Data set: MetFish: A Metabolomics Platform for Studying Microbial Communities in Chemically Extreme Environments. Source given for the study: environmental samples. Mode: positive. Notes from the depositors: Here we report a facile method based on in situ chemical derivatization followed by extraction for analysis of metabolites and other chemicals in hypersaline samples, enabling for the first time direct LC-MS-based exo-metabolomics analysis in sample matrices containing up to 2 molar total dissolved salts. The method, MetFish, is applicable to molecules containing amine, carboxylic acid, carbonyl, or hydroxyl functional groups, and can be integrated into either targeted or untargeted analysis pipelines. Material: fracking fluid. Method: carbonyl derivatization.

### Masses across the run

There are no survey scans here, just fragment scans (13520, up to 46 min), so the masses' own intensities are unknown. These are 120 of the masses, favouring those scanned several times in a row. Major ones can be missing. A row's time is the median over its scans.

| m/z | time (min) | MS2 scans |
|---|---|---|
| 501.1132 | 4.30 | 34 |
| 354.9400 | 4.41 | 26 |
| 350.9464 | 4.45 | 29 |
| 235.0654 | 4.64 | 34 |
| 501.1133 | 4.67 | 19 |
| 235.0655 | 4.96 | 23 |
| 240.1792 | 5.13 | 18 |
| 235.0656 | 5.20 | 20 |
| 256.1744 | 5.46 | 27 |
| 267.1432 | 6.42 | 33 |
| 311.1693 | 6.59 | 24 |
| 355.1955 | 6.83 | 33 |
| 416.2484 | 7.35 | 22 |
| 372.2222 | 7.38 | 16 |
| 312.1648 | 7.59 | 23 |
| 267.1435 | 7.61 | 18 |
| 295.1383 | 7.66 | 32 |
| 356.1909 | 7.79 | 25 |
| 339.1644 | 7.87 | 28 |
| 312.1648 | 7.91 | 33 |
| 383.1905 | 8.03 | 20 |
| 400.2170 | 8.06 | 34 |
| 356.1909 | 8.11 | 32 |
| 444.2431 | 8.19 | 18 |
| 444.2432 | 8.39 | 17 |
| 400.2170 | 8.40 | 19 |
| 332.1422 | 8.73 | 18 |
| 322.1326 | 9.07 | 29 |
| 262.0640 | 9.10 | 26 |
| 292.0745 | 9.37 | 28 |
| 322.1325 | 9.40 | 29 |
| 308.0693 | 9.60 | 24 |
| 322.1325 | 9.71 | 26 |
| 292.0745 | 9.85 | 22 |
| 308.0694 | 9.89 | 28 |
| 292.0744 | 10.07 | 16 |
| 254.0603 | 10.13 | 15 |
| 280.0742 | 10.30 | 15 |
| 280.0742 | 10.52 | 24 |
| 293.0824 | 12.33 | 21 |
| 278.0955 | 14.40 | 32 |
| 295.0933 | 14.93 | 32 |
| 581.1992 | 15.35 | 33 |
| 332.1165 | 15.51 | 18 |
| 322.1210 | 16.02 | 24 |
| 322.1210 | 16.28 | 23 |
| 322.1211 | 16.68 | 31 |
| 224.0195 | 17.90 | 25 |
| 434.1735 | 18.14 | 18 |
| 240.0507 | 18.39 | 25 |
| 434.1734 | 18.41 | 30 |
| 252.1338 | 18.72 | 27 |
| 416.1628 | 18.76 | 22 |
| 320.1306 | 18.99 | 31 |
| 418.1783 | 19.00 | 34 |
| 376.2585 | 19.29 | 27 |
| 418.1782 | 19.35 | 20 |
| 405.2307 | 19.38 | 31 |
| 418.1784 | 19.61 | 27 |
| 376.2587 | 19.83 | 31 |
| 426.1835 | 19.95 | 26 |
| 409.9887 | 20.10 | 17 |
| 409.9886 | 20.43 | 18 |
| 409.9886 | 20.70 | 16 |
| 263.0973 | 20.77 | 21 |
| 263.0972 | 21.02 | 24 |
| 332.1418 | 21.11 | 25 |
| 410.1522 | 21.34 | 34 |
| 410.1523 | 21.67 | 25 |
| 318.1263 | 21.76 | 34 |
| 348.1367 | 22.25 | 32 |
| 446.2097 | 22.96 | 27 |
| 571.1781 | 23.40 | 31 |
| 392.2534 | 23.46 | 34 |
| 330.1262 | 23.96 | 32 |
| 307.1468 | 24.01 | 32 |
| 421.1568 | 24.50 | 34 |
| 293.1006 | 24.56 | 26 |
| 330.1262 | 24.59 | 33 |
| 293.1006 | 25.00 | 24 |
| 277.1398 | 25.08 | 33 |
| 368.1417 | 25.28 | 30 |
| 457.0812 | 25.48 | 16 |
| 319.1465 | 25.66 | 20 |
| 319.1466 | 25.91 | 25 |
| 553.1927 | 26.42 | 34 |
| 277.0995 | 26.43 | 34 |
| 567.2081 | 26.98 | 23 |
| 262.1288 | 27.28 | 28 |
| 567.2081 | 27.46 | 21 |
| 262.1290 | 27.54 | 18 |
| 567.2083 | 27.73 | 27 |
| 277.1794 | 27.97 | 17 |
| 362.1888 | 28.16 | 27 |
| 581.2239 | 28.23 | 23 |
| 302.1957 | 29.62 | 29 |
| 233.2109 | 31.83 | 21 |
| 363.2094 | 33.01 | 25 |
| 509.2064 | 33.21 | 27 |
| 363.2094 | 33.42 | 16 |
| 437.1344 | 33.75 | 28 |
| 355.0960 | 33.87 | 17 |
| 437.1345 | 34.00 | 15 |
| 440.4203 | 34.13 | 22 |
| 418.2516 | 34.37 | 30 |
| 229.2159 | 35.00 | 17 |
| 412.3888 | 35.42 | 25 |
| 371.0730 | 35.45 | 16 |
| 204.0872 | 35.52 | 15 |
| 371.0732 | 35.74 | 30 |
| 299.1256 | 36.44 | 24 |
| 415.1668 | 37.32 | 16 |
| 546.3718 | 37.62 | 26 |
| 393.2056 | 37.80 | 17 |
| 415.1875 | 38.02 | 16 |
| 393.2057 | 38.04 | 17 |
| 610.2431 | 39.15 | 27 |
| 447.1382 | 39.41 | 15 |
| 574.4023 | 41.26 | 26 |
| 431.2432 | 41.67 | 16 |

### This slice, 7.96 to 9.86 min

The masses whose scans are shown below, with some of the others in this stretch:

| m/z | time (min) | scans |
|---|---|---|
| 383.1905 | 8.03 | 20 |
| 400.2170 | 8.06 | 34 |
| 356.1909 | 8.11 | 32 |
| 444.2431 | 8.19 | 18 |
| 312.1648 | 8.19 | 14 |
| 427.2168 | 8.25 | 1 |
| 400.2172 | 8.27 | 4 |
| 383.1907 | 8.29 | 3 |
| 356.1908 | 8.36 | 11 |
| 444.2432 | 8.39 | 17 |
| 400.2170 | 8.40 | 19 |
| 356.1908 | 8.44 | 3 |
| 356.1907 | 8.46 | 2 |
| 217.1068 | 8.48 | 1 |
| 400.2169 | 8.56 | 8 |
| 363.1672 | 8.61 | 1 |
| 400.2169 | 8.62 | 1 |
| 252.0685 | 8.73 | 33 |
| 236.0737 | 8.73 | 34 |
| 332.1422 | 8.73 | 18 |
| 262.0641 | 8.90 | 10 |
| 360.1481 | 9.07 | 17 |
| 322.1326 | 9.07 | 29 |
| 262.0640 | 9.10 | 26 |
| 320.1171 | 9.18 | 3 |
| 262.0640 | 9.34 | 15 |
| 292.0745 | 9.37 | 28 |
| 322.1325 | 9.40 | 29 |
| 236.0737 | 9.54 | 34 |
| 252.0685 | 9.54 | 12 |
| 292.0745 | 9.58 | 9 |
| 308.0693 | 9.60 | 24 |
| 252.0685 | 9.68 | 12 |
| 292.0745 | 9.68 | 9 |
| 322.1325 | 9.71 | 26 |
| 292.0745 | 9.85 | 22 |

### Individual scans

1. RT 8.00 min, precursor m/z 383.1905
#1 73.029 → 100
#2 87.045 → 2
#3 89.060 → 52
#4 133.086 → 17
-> Best ion formula, uncertain: C16H31O10+.
Fragment ions:
73.029: C3H5O2+
89.060: C4H9O2+
133.086: C6H13O3+
Chance of each structure for C16H30O10 [M+H]+:
11% O=C(O)CCOCCOCCOCCOCCOCCOCCC(=O)O
5% O=COCCOCCOCCOCCOCCOCCOCCOC=O (in silico)
84% not listed

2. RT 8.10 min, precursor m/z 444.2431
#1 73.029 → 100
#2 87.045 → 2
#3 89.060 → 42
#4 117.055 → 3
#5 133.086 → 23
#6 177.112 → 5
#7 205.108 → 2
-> C18H38NO11+; most likely C18H34O11 as [M+NH4]+. No structure assigned.
Fragment ions:
73.029: C3H5O2+
89.060: C4H9O2+
133.086: C6H13O3+
177.112: C8H17O4+
Chance of each structure for C18H34O11 [M+NH4]+:
15% O=C(O)CCOCCOCCOCCOCCOCCOCCOCCC(=O)O
14% O=COCCOCCOCCOCCOCCOCCOCCOCCOC=O (in silico)
71% not listed

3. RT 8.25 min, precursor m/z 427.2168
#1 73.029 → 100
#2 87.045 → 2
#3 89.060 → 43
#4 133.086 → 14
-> Elutes with scan 2, and together they fit one molecule, C18H34O11, as [M+NH4]+ there and [M+H]+ here. So this ion is probably C18H35O11+.
Fragment ions:
73.029: C3H5O2+
89.060: C4H9O2+
133.086: C6H13O3+

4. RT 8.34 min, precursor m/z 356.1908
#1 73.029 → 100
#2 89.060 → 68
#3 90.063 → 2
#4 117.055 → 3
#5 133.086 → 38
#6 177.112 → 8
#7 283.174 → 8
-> C14H30NO9+; most likely C14H26O9 as [M+NH4]+. No structure assigned.
Fragment ions:
73.029: C3H5O2+
89.060: C4H9O2+
133.086: C6H13O3+
177.112: C8H17O4+
283.174: C12H27O7+ (loss of C2H3NO2)
Chance of each structure for C14H26O9 [M+NH4]+:
34% O=C(O)CCOCCOCCOCCOCCOCCC(=O)O
6% O=COCCOCCOCCOCCOCCOCCOC=O (in silico)
60% not listed

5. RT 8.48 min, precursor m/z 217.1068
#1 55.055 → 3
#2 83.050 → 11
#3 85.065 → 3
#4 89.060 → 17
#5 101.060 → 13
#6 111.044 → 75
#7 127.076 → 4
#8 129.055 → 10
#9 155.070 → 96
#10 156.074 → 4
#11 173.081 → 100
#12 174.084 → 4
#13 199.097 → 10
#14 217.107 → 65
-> Tentatively Lactone G (AA-DEG), O=C1CCCCC(=O)OCCOCCO1 (C10H16O5, [M+H]+).
Fragment ions:
83.050: C5H7O+
89.060: C4H9O2+
101.060: C5H9O2+
111.044: C6H7O2+
127.076: C7H11O2+ (loss of C3H6O3)
129.055: C6H9O3+ (loss of C4H8O2)
155.070: C8H11O3+ (loss of C2H6O2)
173.081: C8H13O4+ (loss of C2H4O)
199.097: C10H15O4+ (loss of H2O)
217.107: C10H17O5+ (precursor)
Chance of each structure:
51% Lactone G (AA-DEG), O=C1CCCCC(=O)OCCOCCO1 as [M+H]+
7% bis(2-hydroxyethyl) hexanedioate, O=C(CCCCC(=O)OCCO)OCCO as [M+H-H2O]+
6% 6-[2-(2-hydroxyethoxy)ethoxy]-6-oxohexanoic acid, O=C(O)CCCCC(=O)OCCOCCO as [M+H-H2O]+
36% not listed

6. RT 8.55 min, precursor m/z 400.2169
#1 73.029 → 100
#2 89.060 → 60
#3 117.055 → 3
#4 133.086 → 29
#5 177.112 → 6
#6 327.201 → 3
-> Best ion formula, uncertain: C16H34NO10+.
Fragment ions:
73.029: C3H5O2+
89.060: C4H9O2+
133.086: C6H13O3+
177.112: C8H17O4+
Chance of each structure for C16H30O10 [M+NH4]+:
38% O=C(O)CCOCCOCCOCCOCCOCCOCCC(=O)O
3% O=COCCOCCOCCOCCOCCOCCOCCOC=O (in silico)
59% not listed

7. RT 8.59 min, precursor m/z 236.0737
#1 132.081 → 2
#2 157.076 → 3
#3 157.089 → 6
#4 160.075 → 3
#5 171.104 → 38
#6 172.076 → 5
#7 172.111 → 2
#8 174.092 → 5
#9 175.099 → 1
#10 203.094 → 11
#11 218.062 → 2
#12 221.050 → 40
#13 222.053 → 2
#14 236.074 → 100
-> Ion formula C12H14NO2S+; adduct and structure open. Class: Naphthalenes.
Fragment ions:
160.075: C10H10NO+ (loss of C2H4OS)
172.076: C11H10NO+ (loss of CH4OS)

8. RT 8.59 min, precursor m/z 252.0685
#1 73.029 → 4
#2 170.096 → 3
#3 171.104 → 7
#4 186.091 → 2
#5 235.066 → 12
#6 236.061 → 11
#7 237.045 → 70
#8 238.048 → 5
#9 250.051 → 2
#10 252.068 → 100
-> C12H14NO3S+; most likely C12H13NO3S as [M+H]+. No structure assigned. Class: Naphthalenes.
Fragment ions:
73.029: C3H5O2+
252.068: C12H14NO3S+ (precursor)
Chance of each structure for C12H13NO3S [M+H]+:
32% Dansyl acid, CN(C)c1cccc2c(S(=O)(=O)O)cccc12
3% 5-(dimethylamino)-2-naphthalenesulfonic acid, CN(C)c1cccc2cc(S(=O)(=O)O)ccc12
65% not listed

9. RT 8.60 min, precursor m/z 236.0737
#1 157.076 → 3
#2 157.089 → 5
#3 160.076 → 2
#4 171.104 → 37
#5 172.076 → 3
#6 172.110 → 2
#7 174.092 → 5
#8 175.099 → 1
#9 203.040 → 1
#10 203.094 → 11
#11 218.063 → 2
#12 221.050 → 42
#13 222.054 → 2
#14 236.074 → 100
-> Ion formula C12H14NO2S+; adduct and structure open. Class: Naphthalenes.
Fragment ions:
160.076: C10H10NO+ (loss of C2H4OS)
172.076: C11H10NO+ (loss of CH4OS)
218.063: C12H12NOS+ (loss of H2O)

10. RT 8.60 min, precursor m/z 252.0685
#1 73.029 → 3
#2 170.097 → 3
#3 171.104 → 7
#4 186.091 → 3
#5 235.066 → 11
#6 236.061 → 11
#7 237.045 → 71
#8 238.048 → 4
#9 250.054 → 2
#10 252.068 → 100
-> C12H14NO3S+; most likely C12H13NO3S as [M+H]+. No structure assigned. Class: Naphthalenes.
Chance of each structure for C12H13NO3S [M+H]+:
32% Dansyl acid, CN(C)c1cccc2c(S(=O)(=O)O)cccc12
3% 5-(dimethylamino)-2-naphthalenesulfonic acid, CN(C)c1cccc2cc(S(=O)(=O)O)ccc12
65% not listed

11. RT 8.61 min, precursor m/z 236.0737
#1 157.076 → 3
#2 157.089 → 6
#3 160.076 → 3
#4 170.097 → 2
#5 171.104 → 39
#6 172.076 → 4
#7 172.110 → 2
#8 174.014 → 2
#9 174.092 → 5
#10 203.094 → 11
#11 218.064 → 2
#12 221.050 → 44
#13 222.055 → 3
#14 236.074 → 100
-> Ion formula C12H14NO2S+; adduct and structure open. Class: Naphthalenes.
Fragment ions:
160.076: C10H10NO+ (loss of C2H4OS)
172.076: C11H10NO+ (loss of CH4OS)
218.064: C12H12NOS+ (loss of H2O)

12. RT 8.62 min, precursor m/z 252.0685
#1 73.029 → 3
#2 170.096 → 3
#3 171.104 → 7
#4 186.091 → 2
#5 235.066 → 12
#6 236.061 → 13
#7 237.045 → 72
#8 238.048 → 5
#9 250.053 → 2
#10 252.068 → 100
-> C12H14NO3S+; most likely C12H13NO3S as [M+H]+. No structure assigned.
Fragment ions:
73.029: C3H5O2+
252.068: C12H14NO3S+ (precursor)
Chance of each structure for C12H13NO3S [M+H]+:
32% Dansyl acid, CN(C)c1cccc2c(S(=O)(=O)O)cccc12
3% 5-(dimethylamino)-2-naphthalenesulfonic acid, CN(C)c1cccc2cc(S(=O)(=O)O)ccc12
65% not listed

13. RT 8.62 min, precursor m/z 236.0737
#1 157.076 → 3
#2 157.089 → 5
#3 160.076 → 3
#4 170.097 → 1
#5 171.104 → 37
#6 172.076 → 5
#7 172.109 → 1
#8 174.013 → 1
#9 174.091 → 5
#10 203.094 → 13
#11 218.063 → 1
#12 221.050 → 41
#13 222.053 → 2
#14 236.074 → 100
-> Ion formula C12H14NO2S+; adduct and structure open. Class: Naphthalenes.
Fragment ions:
160.076: C10H10NO+ (loss of C2H4OS)
172.076: C11H10NO+ (loss of CH4OS)

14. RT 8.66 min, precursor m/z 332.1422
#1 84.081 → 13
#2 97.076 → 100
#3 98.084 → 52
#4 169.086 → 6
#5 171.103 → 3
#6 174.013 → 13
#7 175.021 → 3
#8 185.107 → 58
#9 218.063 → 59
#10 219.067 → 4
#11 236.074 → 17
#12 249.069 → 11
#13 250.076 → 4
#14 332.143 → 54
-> Best ion formula, uncertain: C17H22N3O2S+.
Fragment ions:
84.081: C5H10N+
97.076: C5H9N2+
185.107: C12H13N2+
218.063: C12H12NOS+
249.069: C12H13N2O2S+ (loss of C5H9N)
332.143: C17H22N3O2S+ (precursor)

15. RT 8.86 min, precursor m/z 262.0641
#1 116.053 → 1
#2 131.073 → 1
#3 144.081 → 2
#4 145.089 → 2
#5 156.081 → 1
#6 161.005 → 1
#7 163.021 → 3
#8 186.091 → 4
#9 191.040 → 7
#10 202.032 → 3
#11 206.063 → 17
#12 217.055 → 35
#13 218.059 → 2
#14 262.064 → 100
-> Best ion formula, uncertain: C12H12N3O2S+. Another ion of the same compound would help confirm this.

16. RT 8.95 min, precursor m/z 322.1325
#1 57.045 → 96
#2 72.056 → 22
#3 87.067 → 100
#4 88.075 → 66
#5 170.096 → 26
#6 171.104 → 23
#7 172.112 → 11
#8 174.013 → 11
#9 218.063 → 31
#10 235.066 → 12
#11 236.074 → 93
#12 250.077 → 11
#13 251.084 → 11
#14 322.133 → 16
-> [M+H]+ of C14H19N5O2S; a weak lead is CN=C(N)NNS(=O)(=O)c1cccc2c(N(C)C)cccc12 or something close to it. Class: Naphthalenes.
Fragment ions:
57.045: C2H5N2+
172.112: C12H14N+
218.063: C12H12NOS+
235.066: C10H11N4OS+ (loss of C4H9NO)
250.077: C10H12N5OS+ (loss of C4H8O)
251.084: C12H15N2O2S+ (loss of C2H5N3)
322.133: C14H20N5O2S+ (precursor)
Chance of each structure for C14H19N5O2S [M+H]+:
37% CN=C(N)NNS(=O)(=O)c1cccc2c(N(C)C)cccc12
5% CC(=NN)NNS(=O)(=O)c1cccc2c(N(C)C)cccc12 (in silico)
58% not listed

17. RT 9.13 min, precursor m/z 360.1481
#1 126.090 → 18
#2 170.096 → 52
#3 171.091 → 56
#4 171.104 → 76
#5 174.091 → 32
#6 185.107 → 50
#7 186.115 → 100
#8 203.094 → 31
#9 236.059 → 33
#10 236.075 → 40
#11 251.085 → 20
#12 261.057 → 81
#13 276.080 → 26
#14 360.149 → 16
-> No annotation.

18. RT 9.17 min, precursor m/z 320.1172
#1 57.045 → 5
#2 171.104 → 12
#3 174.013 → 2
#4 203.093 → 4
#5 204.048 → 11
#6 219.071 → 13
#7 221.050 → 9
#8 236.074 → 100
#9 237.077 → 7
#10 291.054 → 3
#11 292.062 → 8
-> Low-mass fragments fit 57.045 C2H5N2+. Formula candidates: C14H18N5O2S+ 0.28.

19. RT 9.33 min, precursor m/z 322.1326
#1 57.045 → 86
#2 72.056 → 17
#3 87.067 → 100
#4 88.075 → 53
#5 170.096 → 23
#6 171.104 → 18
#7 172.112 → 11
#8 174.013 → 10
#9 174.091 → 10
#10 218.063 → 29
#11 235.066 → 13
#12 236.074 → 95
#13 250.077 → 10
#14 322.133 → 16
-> [M+H]+ of C14H19N5O2S; a weak lead is CN=C(N)NNS(=O)(=O)c1cccc2c(N(C)C)cccc12 or something close to it. Class: Naphthalenes.
Fragment ions:
57.045: C2H5N2+
172.112: C12H14N+
218.063: C12H12NOS+
235.066: C10H11N4OS+ (loss of C4H9NO)
250.077: C10H12N5OS+ (loss of C4H8O)
322.133: C14H20N5O2S+ (precursor)
Chance of each structure for C14H19N5O2S [M+H]+:
37% CN=C(N)NNS(=O)(=O)c1cccc2c(N(C)C)cccc12
5% CC(=NN)NNS(=O)(=O)c1cccc2c(N(C)C)cccc12 (in silico)
58% not listed

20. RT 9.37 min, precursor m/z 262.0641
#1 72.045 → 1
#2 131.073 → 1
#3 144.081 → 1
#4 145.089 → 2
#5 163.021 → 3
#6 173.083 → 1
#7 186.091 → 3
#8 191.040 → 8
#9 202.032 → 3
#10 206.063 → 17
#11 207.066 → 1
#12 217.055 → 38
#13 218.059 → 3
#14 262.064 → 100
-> Formula candidates: C12H12N3O2S+ 0.83. If right, neutral C12H11N3O2S, [M+H]+. Under C12H12N3O2S+: assigned product ions: 206.063 C11H12NOS+, 202.032 C11H8NOS+, 186.091 C12H12NO+, 163.021 C9H7OS+.

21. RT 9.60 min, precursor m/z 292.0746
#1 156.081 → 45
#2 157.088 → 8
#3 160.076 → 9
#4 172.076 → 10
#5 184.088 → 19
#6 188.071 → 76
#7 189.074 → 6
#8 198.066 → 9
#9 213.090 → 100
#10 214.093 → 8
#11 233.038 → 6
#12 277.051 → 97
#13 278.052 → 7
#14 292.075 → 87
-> C13H14N3O3S+; most likely C13H13N3O3S as [M+H]+. No structure assigned.
Fragment ions:
156.081: C11H10N+
160.076: C10H10NO+
172.076: C11H10NO+
184.088: C11H10N3+
188.071: C11H10NO2+
198.066: C11H8N3O+ (loss of C2H6O2S)
233.038: C11H9N2O2S+ (loss of C2H5NO)
292.075: C13H14N3O3S+ (precursor)

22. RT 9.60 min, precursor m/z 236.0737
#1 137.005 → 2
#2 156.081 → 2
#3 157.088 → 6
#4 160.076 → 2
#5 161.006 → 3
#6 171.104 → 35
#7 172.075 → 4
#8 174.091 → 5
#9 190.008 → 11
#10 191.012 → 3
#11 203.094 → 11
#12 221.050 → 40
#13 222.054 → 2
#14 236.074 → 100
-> Ion formula C12H14NO2S+; adduct and structure open. Class: Naphthalenes.
Fragment ions:
137.005: C7H5OS+ (loss of C5H9NO)
160.076: C10H10NO+ (loss of C2H4OS)
161.006: C9H5OS+ (loss of C3H9NO)
172.075: C11H10NO+ (loss of CH4OS)

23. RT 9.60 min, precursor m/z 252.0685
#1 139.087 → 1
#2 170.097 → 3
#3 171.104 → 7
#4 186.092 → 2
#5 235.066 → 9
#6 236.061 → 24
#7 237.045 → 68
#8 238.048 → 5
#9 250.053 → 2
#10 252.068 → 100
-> C12H14NO3S+; most likely C12H13NO3S as [M+H]+. No structure assigned. Class: Naphthalenes.
Chance of each structure for C12H13NO3S [M+H]+:
32% Dansyl acid, CN(C)c1cccc2c(S(=O)(=O)O)cccc12
3% 5-(dimethylamino)-2-naphthalenesulfonic acid, CN(C)c1cccc2cc(S(=O)(=O)O)ccc12
65% not listed

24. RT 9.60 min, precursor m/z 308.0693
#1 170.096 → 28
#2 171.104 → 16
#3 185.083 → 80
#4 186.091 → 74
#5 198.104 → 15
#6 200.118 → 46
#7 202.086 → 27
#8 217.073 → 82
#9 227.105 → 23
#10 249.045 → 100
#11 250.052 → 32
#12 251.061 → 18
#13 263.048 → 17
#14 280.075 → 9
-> C13H14N3O4S+ fits the precursor's mass; [M+H]+ of C13H13N3O4S. Structure not assigned.
Fragment ions:
186.091: C12H12NO+
198.104: C12H12N3+
200.118: C12H14N3+
202.086: C12H12NO2+
250.052: C12H12NO3S+ (loss of CH2N2O)
263.048: C12H11N2O3S+ (loss of CH3NO)
280.075: C12H14N3O3S+ (loss of CO)

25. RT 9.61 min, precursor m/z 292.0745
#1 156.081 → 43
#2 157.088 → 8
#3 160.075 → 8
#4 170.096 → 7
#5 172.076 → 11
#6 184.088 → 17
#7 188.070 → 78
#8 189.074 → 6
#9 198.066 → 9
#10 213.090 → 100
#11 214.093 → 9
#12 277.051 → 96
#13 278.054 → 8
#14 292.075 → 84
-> C13H14N3O3S+; most likely C13H13N3O3S as [M+H]+. No structure assigned.
Fragment ions:
156.081: C11H10N+
160.075: C10H10NO+
172.076: C11H10NO+
184.088: C11H10N3+
188.070: C11H10NO2+
198.066: C11H8N3O+ (loss of C2H6O2S)
292.075: C13H14N3O3S+ (precursor)

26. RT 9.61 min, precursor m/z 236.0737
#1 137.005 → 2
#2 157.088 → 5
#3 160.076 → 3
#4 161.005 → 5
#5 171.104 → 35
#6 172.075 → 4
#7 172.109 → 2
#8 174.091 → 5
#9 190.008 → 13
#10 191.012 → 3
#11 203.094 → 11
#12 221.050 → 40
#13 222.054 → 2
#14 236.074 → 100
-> Ion formula C12H14NO2S+; adduct and structure open. Class: Naphthalenes.
Fragment ions:
137.005: C7H5OS+ (loss of C5H9NO)
160.076: C10H10NO+ (loss of C2H4OS)
161.005: C9H5OS+ (loss of C3H9NO)
172.075: C11H10NO+ (loss of CH4OS)

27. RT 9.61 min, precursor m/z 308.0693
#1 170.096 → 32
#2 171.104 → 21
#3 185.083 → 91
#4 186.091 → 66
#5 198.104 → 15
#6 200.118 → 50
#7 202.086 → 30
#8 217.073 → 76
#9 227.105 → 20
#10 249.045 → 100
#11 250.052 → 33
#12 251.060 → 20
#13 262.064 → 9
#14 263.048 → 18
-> Best formula C13H13N3O4S as [M+H]+; not identified further.
Fragment ions:
186.091: C12H12NO+
198.104: C12H12N3+
200.118: C12H14N3+
202.086: C12H12NO2+
250.052: C12H12NO3S+ (loss of CH2N2O)
262.064: C12H12N3O2S+ (loss of CH2O2)
263.048: C12H11N2O3S+ (loss of CH3NO)

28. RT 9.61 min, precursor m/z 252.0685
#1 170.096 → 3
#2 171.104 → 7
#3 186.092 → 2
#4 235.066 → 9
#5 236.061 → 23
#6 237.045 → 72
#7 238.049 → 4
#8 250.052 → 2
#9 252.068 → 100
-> C12H14NO3S+; most likely C12H13NO3S as [M+H]+. No structure assigned.
Chance of each structure for C12H13NO3S [M+H]+:
32% Dansyl acid, CN(C)c1cccc2c(S(=O)(=O)O)cccc12
3% 5-(dimethylamino)-2-naphthalenesulfonic acid, CN(C)c1cccc2cc(S(=O)(=O)O)ccc12
65% not listed

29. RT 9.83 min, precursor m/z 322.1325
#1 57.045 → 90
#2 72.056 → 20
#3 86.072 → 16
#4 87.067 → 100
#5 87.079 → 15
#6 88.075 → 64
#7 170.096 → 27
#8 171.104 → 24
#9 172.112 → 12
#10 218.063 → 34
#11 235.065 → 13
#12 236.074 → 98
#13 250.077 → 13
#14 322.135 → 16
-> [M+H]+ of C14H19N5O2S; a weak lead is CN=C(N)NNS(=O)(=O)c1cccc2c(N(C)C)cccc12 or something close to it. Class: Naphthalenes.
Fragment ions:
57.045: C2H5N2+
86.072: C3H8N3+
172.112: C12H14N+
218.063: C12H12NOS+
235.065: C10H11N4OS+ (loss of C4H9NO)
250.077: C10H12N5OS+ (loss of C4H8O)
322.135: C14H20N5O2S+ (precursor)
Chance of each structure for C14H19N5O2S [M+H]+:
37% CN=C(N)NNS(=O)(=O)c1cccc2c(N(C)C)cccc12
5% CC(=NN)NNS(=O)(=O)c1cccc2c(N(C)C)cccc12 (in silico)
58% not listed

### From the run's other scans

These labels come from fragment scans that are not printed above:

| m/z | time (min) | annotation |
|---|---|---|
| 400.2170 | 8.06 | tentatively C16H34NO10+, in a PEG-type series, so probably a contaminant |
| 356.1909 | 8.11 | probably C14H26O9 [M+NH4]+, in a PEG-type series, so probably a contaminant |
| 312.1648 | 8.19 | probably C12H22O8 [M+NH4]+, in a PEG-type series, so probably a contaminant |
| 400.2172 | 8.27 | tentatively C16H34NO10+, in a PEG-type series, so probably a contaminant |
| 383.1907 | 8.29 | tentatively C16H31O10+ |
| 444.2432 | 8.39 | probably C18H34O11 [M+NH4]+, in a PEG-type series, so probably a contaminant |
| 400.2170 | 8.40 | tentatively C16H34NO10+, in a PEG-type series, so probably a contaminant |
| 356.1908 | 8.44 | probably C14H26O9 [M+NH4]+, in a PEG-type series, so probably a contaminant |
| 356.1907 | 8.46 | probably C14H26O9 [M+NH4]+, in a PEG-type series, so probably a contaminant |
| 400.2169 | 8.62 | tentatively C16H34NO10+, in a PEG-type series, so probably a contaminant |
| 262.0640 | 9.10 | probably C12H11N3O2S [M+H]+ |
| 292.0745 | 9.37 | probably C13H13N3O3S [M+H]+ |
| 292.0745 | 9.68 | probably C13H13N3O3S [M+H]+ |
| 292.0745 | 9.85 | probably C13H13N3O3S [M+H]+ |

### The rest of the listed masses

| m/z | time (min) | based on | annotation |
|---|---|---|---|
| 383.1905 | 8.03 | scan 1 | tentatively C16H31O10+ |
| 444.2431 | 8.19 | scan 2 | probably C18H34O11 [M+NH4]+, in a PEG-type series, so probably a contaminant |
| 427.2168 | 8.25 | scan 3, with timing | probably [M+H]+ of the molecule that gives 444.2431 (C18H34O11), in a PEG-type series, so probably a contaminant |
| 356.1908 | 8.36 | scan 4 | probably C14H26O9 [M+NH4]+, in a PEG-type series, so probably a contaminant |
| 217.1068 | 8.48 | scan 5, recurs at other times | tentatively Lactone G (AA-DEG), C10H16O5 [M+H]+, usually a lab contaminant (perhaps background, or a peak's tail) |
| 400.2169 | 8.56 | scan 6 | tentatively C16H34NO10+, in a PEG-type series, so probably a contaminant |
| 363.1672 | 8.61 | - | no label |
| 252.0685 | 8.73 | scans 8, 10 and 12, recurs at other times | probably C12H13NO3S [M+H]+ (perhaps background, or a peak's tail) |
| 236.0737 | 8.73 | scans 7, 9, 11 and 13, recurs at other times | C12H14NO2S+ (perhaps background, or a peak's tail) |
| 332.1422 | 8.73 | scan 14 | tentatively C17H22N3O2S+ |
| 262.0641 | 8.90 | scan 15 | tentatively C12H12N3O2S+ |
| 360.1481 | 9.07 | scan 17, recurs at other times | no label (perhaps background, or a peak's tail) |
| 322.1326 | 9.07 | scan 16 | tentatively CN=C(N)NNS(=O)(=O)c1cccc2c(N(C)C)cccc12 or an isomer, C14H19N5O2S [M+H]+ |
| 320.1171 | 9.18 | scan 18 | no label |
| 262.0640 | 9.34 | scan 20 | no label |
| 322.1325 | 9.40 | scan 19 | tentatively CN=C(N)NNS(=O)(=O)c1cccc2c(N(C)C)cccc12 or an isomer, C14H19N5O2S [M+H]+ |
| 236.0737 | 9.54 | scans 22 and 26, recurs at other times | C12H14NO2S+ (perhaps background, or a peak's tail) |
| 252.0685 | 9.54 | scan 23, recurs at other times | probably C12H13NO3S [M+H]+ (perhaps background, or a peak's tail) |
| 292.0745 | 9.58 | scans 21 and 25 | probably C13H13N3O3S [M+H]+ |
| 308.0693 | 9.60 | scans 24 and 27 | probably C13H13N3O4S [M+H]+ |
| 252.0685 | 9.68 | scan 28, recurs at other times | probably C12H13NO3S [M+H]+ (perhaps background, or a peak's tail) |
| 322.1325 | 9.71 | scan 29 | tentatively CN=C(N)NNS(=O)(=O)c1cccc2c(N(C)C)cccc12 or an isomer, C14H19N5O2S [M+H]+ |

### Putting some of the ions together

- At 8.19 min, 2 masses probably come from one molecule, C18H34O11, in a PEG-type series, so probably a contaminant: 444.2431 [M+NH4]+ and 427.2168 [M+H]+.